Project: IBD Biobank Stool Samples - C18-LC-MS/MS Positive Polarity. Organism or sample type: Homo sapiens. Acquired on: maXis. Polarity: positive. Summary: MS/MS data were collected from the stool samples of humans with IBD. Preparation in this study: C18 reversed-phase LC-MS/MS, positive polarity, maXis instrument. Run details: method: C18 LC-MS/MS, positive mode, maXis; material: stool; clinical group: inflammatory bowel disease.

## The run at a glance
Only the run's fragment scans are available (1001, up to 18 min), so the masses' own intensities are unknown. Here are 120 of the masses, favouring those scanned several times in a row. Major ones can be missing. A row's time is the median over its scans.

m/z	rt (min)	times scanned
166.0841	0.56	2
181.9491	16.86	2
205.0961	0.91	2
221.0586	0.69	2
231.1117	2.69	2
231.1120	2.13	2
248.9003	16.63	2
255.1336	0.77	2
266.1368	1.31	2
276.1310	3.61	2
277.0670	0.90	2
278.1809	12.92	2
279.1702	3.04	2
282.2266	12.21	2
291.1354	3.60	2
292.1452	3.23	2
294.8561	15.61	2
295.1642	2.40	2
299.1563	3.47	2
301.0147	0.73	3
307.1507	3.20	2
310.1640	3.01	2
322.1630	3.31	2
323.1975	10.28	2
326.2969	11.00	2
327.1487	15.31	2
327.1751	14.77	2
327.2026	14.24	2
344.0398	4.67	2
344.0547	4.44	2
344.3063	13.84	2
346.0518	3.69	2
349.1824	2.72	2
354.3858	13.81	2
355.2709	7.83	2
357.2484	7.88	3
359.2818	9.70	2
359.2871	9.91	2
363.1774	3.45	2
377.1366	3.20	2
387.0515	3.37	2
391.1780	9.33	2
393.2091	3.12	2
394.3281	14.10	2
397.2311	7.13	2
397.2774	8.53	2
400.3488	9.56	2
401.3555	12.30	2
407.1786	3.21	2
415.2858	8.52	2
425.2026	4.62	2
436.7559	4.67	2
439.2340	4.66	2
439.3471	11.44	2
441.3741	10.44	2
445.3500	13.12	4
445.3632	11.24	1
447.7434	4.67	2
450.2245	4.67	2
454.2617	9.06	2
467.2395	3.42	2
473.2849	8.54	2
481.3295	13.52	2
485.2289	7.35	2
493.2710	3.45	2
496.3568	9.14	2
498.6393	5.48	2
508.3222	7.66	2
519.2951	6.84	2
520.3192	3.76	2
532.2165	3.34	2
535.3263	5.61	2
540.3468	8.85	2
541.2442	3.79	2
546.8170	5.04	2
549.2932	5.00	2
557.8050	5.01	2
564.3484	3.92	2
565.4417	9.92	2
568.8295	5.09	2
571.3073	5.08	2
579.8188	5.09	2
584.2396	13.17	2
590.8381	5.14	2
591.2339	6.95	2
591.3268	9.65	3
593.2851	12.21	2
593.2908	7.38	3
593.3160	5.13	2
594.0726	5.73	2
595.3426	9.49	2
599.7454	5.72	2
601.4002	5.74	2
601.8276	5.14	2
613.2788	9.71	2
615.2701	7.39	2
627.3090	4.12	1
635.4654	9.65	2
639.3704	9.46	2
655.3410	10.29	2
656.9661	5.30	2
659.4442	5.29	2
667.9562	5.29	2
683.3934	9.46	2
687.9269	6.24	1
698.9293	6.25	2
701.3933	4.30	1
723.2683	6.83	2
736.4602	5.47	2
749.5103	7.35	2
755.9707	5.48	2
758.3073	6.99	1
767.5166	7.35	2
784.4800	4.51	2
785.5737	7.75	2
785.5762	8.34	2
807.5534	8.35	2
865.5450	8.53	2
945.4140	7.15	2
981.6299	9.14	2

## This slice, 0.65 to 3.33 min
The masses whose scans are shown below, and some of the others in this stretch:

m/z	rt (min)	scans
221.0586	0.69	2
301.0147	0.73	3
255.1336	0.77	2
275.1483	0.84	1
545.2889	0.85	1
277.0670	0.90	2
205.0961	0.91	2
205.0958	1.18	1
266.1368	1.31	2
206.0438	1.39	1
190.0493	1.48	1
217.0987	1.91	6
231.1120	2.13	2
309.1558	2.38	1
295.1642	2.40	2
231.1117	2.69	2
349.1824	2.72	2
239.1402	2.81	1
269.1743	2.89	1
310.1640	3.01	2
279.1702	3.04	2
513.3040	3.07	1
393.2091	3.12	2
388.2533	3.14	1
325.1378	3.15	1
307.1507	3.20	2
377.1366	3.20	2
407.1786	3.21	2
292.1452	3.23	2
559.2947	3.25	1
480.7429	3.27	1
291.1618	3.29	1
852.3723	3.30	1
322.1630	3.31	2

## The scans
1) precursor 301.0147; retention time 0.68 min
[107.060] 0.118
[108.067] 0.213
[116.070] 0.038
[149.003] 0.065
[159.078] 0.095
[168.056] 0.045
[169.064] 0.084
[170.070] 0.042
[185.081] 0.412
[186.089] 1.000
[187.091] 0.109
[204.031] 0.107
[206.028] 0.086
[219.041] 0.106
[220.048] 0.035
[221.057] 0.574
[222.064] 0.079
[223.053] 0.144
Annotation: Losses from the precursor: SO3 to 221.057. Tentative formulas, best first: C10H10ClN4O3S+ 0.16. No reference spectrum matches.

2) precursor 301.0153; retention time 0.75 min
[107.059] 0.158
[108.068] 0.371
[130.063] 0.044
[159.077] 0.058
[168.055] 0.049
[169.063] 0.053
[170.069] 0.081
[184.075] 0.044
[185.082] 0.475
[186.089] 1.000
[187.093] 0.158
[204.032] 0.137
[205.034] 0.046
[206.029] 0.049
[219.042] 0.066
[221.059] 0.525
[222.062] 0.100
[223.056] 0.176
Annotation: Losses from the precursor: SO3 to 221.059. Tentative formulas, best first: C10H10ClN4O3S+ 0.10. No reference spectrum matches.

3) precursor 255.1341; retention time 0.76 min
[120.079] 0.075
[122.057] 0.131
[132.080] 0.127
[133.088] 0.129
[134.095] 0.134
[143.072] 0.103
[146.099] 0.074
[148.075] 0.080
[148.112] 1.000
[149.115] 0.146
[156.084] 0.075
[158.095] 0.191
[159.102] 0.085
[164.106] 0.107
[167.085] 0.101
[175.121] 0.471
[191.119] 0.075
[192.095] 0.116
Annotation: Best ion formula, uncertain: C12H19N2O4+.
Peak formulas, by exact mass:
  191.119: C11H15N2O+ (CH2O2 + H2O lost)
  175.121: C11H15N2+ (CH4O4 lost)
  164.106: C10H14NO+ (C2H5NO3 lost)
  159.102: C8H15O3+ (C4H4N2O lost)
  158.095: C11H12N+
  148.112: C10H14N+ (C2H5NO4 lost)
  148.075: C9H10NO+ (C3H9NO3 lost)
  143.072: C10H9N+•
  134.095: C9H12N+ (C3H7NO4 lost)
  133.088: C9H11N+•
  132.080: C9H10N+ (C3H9NO4 lost)
  120.079: C8H10N+ (C4H9NO4 lost)
Candidates for C12H18N2O4 [M+H]+, with the chance of each:
  pyrraline, NC(CCCCn1c(C=O)ccc1CO)C(=O)O, p=0.24
  none of these, p=0.76

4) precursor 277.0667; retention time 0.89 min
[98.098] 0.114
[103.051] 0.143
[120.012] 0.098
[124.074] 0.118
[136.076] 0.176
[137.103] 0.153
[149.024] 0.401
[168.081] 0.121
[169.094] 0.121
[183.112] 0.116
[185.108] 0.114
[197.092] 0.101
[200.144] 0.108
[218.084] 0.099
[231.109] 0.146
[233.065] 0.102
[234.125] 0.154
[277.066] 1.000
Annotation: No formula scored well. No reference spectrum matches.

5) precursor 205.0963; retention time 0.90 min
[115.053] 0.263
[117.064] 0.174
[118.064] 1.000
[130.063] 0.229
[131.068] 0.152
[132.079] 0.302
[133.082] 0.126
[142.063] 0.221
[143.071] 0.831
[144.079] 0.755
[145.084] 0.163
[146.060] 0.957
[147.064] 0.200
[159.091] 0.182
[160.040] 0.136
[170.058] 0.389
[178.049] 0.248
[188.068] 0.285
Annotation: [M+H]+ of C11H12N2O2; best candidate, uncertain: Tryptophan, NC(Cc1c[nH]c2ccccc12)C(=O)O.
Peak formulas, by exact mass:
  170.058: C11H8NO+ (H2O + NH3 lost)
  159.091: C10H11N2+ (CH2O2 lost)
  146.060: C9H8NO+ (C2H5NO lost)
  144.079: C10H10N+ (CH3NO2 lost)
  132.079: C9H10N+ (C2H3NO2 lost)
  118.064: C8H8N+ (C3H5NO2 lost)
  117.064: C4H9N2O2+ (C7H4 lost)
  115.053: C9H7+ (C2H6N2O2 lost)
Candidates for C11H12N2O2 [M+H]+, with the chance of each:
  Tryptophan, NC(Cc1c[nH]c2ccccc12)C(=O)O, p=0.69
  none of these, p=0.31

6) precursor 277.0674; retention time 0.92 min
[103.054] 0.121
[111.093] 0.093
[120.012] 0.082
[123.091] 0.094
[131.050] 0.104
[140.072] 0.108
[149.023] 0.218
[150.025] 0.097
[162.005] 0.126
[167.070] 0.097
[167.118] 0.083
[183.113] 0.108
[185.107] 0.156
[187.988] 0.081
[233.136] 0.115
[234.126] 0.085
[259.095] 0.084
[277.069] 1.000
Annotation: Small ions: 103.054 C8H7+. No formula scored well. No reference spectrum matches.

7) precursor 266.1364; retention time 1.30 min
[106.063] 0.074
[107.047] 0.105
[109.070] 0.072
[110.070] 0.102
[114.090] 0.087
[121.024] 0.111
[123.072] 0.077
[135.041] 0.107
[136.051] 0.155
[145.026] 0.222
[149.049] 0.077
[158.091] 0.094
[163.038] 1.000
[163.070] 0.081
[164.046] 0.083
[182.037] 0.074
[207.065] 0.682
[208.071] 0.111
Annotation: [M]+ of C14H20NO4; a weak lead is Caffeoylcholine, C[N+](C)(C)CCOC(=O)C=Cc1ccc(O)c(O)c1 or something close to it.
Peak formulas, by exact mass:
  207.065: C11H11O4+ (C3H9N lost)
  163.038: C9H7O3+ (C5H13NO lost)
  136.051: C8H8O2+•
  114.090: C6H12NO+ (C8H8O3 lost)

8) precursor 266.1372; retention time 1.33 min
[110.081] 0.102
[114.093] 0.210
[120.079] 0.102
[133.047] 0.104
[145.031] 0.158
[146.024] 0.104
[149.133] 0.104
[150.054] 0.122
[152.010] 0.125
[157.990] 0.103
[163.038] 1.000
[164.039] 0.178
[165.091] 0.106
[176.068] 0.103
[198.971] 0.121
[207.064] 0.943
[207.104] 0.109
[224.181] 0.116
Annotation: Best ion formula, uncertain: C14H20NO4+.
Peak formulas, by exact mass:
  207.064: C11H11O4+ (C3H9N lost)
  165.091: C10H13O2+ (C4H7NO2 lost)
  163.038: C9H7O3+ (C5H13NO lost)
  152.010: C7H4O4+•
  150.054: C8H8NO2+ (C6H12O2 lost)
  149.133: C11H17+ (C3H3NO4 lost)

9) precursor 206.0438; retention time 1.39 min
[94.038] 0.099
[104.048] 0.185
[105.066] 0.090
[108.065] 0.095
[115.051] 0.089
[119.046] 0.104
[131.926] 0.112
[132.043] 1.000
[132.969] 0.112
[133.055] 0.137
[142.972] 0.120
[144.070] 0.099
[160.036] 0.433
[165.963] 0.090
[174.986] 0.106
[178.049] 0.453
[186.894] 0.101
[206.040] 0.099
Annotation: Composition C10H8NO4+; not identified further.

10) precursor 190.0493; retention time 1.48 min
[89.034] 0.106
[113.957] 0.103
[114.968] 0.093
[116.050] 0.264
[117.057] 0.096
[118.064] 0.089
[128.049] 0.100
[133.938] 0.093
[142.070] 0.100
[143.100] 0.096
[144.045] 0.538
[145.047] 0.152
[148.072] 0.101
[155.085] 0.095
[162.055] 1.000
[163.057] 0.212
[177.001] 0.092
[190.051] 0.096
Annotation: C10H8NO3+; most likely C10H7NO3 as [M+H]+. No structure assigned.
Peak formulas, by exact mass:
  190.051: C10H8NO3+ (precursor)
  162.055: C9H8NO2+ (CO lost)
  144.045: C9H6NO+ (CH2O2 lost)
  128.049: C9H6N+ (CH2O3 lost)
  118.064: C8H8N+ (C2O3 lost)
  116.050: C8H6N+ (C2H2O3 lost)
Candidates for C10H7NO3 [M+H]+, with the chance of each:
  Kynurenic acid, O=C(O)c1cc(=O)c2ccccc2[nH]1, p=0.07
  8-hydroxy-2-quinolinecarboxylic acid, O=C(O)c1ccc2cccc(O)c2n1, p=0.07
  none of these, p=0.86

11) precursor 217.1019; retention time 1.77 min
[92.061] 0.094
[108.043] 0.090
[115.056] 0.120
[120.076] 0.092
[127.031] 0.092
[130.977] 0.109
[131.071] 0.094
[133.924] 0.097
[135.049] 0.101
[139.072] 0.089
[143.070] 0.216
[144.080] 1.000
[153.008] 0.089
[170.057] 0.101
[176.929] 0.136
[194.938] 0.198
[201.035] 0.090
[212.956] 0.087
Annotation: No formula scored well. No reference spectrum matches.

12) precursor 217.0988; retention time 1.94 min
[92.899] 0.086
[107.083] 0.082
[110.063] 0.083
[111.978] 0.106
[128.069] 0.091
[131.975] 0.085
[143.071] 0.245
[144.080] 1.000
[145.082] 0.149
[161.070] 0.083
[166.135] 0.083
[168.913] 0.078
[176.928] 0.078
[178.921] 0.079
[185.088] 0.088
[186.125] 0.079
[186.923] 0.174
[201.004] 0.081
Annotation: No formula scored well. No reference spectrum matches.

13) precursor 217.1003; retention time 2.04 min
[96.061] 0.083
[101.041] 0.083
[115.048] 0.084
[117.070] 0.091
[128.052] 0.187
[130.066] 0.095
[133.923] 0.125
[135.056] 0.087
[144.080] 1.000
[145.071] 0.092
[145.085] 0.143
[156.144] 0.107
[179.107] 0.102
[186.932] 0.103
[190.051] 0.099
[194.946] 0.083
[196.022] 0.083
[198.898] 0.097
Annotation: Small ions: 117.070 C9H9+. No formula scored well. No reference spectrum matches.

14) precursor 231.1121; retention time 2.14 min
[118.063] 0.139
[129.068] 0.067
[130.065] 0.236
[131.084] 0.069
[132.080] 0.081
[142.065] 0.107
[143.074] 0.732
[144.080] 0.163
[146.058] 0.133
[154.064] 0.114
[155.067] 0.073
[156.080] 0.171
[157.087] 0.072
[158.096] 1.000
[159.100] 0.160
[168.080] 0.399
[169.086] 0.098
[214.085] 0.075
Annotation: Likely Tetrahydroharman-3-carboxylic acid, CC1NC(C(=O)O)Cc2c1[nH]c1ccccc21 (C13H14N2O2, [M+H]+).
Peak formulas, by exact mass:
  214.085: C13H12NO2+ (NH3 lost)
  168.080: C12H10N+ (CH5NO2 lost)
  158.096: C11H12N+ (C2H3NO2 lost)
  156.080: C11H10N+ (C2H5NO2 lost)
  154.064: C11H8N+ (C2H7NO2 lost)
  142.065: C10H8N+ (C3H7NO2 lost)
  132.080: C9H10N+ (C4H5NO2 lost)
  131.084: C10H11+ (C3H4N2O2 lost)
  130.065: C9H8N+ indolylmethyl (quinolinium)
Candidates for C13H14N2O2 [M+H]+, with the chance of each:
  Tetrahydroharman-3-carboxylic acid, CC1NC(C(=O)O)Cc2c1[nH]c1ccccc21, p=0.72
  CC1c2c([nH]c3ccccc23)CNC1C(=O)O, p=0.04
  none of these, p=0.24

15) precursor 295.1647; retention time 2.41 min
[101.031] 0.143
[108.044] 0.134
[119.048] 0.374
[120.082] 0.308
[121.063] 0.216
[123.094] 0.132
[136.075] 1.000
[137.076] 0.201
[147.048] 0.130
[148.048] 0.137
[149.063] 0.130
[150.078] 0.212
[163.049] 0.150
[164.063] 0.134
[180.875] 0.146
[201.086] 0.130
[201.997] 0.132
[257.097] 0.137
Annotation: C15H23N2O4+; most likely C15H22N2O4 as [M+H]+. No structure assigned.

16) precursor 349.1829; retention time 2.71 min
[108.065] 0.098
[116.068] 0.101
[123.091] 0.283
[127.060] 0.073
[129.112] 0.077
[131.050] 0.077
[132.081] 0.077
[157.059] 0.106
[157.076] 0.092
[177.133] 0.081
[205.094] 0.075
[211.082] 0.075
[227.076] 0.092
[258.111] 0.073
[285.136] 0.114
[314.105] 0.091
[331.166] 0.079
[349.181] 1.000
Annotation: Small ions: 132.081 C9H10N+, 123.091 C7H11N2+, 108.065 C3H10NO3+. No formula scored well. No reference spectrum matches.

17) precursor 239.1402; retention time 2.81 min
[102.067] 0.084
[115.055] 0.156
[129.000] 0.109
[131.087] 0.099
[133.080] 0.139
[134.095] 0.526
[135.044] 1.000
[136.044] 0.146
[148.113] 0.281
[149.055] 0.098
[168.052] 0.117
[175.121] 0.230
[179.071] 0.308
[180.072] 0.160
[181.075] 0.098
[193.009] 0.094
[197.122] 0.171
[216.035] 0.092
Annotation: Small ions: 148.113 C10H14N+, 115.055 C9H7+. No formula scored well. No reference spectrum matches.

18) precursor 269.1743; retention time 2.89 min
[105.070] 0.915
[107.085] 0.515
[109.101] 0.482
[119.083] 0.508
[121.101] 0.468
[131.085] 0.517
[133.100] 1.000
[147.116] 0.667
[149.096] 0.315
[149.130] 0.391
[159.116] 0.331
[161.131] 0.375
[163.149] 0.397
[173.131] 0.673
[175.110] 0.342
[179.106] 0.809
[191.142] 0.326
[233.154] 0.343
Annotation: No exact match. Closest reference: Verrucarol, CC1=CC2OC3CC(O)C(C)(C2(CO)CC1)C31CO1 ([M+H]+ 267.1591), shifted by +2.0157 (+H2). Formula C15H24O4, [M+H]+. The scaffold is a hypothesis.
Peak formulas, by exact mass:
  233.154: C15H21O2+ (2 H2O lost)
  191.142: C13H19O+ (C2H6O3 lost)
  175.110: C12H15O+
  173.131: C13H17+
  161.131: C12H17+ (C3H8O4 lost)
  159.116: C12H15+
  149.096: C10H13O+ (C5H12O3 lost)
  147.116: C11H15+ (C4H10O4 lost)
  133.100: C10H13+ (C5H12O4 lost)
  131.085: C10H11+
  121.101: C9H13+ (C6H12O4 lost)
  109.101: C8H13+ (C7H12O4 lost)
  107.085: C8H11+ (C7H14O4 lost)
  105.070: C8H9+ (C7H16O4 lost)

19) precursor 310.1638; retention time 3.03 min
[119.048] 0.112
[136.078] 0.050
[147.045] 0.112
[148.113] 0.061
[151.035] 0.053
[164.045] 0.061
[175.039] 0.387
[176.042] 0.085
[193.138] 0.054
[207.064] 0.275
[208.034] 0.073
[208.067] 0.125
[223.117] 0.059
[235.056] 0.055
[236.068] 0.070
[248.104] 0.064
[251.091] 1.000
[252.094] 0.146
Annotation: [M]+ of C16H24NO5: Sinapine, COc1cc(C=CC(=O)OCC[N+](C)(C)C)cc(OC)c1O.
Peak formulas, by exact mass:
  251.091: C13H15O5+ from *CCOC(=O)C=Cc1cc(OC)c(O)c(OC)c1
  207.064: C11H11O4+ from *C(=O)C=Cc1cc(OC)c(O)c(OC)c1
  148.113: C10H14N+ (C6H10O5 lost)
  119.048: C8H7O+ (C8H17NO4 lost)
Candidates for C16H24NO5 [M]+, with the chance of each:
  Sinapine, COc1cc(C=CC(=O)OCC[N+](C)(C)C)cc(OC)c1O, p=0.92
  none of these, p=0.08

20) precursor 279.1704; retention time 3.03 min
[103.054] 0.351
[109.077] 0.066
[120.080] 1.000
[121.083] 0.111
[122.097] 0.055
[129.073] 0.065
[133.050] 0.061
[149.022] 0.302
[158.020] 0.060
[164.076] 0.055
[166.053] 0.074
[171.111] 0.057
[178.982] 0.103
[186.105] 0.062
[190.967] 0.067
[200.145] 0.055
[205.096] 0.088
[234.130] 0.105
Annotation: [M+H]+ of C15H22N2O3; a weak lead is Phenylalanylisoleucine, CCC(C)C(NC(=O)C(N)Cc1ccccc1)C(=O)O or something close to it.
Peak formulas, by exact mass:
  205.096: C11H13N2O2+ (C4H10O lost)
  149.022: C8H5O3+ (C7H18N2 lost)
  122.097: C8H12N+ (C7H11NO3 lost)
  120.080: C8H10N+ (C7H13NO3 lost)
  103.054: C8H7+ (C7H16N2O3 lost)

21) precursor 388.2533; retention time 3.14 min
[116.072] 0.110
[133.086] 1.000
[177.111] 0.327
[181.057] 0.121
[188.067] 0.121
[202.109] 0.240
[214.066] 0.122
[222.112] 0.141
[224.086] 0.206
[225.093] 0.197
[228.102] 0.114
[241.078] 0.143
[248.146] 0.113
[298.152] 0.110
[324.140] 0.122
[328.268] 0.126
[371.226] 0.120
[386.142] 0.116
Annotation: Likely Octaethylene glycol, OCCOCCOCCOCCOCCOCCOCCOCCO (C16H34O9, [M+NH4]+).

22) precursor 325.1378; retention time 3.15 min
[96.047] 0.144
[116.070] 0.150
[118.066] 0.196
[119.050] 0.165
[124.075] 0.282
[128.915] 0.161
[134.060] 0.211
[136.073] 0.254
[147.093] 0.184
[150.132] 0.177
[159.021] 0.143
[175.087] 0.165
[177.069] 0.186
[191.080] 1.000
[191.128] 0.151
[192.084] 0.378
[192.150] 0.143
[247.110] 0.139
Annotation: Small ions: 118.066 C8H8N+, 116.070 C5H10NO2+. No formula scored well. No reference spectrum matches.

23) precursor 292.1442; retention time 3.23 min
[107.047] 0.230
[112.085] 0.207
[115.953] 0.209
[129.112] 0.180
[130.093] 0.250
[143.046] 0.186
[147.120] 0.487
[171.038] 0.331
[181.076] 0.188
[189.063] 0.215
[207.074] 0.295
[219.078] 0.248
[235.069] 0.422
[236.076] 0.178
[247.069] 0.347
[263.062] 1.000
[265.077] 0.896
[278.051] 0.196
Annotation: Losses from the precursor: C6H10O5 to 130.093. Small ions: 129.112 C5H13N4+. No formula scored well. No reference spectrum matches.

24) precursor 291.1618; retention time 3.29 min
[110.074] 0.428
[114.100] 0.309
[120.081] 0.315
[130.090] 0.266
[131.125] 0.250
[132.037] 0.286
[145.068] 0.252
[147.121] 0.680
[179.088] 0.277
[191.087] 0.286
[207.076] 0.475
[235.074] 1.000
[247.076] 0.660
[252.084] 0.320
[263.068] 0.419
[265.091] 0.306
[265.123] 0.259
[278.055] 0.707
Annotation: Small ions: 120.081 C8H10N+. No formula scored well. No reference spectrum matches.

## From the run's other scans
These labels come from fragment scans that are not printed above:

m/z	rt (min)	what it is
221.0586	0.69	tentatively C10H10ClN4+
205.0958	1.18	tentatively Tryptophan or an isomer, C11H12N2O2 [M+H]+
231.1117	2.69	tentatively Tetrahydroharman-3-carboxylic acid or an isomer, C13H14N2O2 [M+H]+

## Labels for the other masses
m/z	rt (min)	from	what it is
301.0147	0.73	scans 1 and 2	unknown
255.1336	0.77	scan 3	tentatively C12H19N2O4+
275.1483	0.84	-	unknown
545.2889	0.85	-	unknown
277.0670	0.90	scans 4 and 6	unknown
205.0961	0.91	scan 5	tentatively Tryptophan, C11H12N2O2 [M+H]+
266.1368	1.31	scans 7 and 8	tentatively Caffeoylcholine or an isomer, C14H20NO4 [M]+
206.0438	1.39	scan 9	probably C10H8NO4+
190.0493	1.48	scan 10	probably C10H7NO3 [M+H]+
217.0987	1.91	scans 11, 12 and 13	unknown
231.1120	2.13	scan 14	likely Tetrahydroharman-3-carboxylic acid, C13H14N2O2 [M+H]+
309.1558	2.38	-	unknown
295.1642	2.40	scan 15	probably C15H22N2O4 [M+H]+
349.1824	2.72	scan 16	unknown
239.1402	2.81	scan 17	unknown
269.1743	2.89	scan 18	probably C15H24O4 [M+H]+
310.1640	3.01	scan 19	Sinapine, C16H24NO5 [M]+
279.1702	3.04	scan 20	tentatively Phenylalanylisoleucine or an isomer, C15H22N2O3 [M+H]+
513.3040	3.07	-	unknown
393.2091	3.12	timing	probably [M+Na]+ of the molecule that gives 388.2533 (likely Octaethylene glycol), usually a lab contaminant
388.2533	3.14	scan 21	likely Octaethylene glycol, C16H34O9 [M+NH4]+, usually a lab contaminant
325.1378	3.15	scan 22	unknown
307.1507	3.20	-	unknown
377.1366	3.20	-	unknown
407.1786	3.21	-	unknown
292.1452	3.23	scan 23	unknown
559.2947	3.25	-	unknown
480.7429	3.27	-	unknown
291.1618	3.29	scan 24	unknown
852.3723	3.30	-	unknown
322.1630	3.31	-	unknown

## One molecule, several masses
- At 3.14 min, 2 masses probably come from one molecule, likely Octaethylene glycol (C16H34O9), usually a lab contaminant: 388.2533 [M+NH4]+ and 393.2091 [M+Na]+.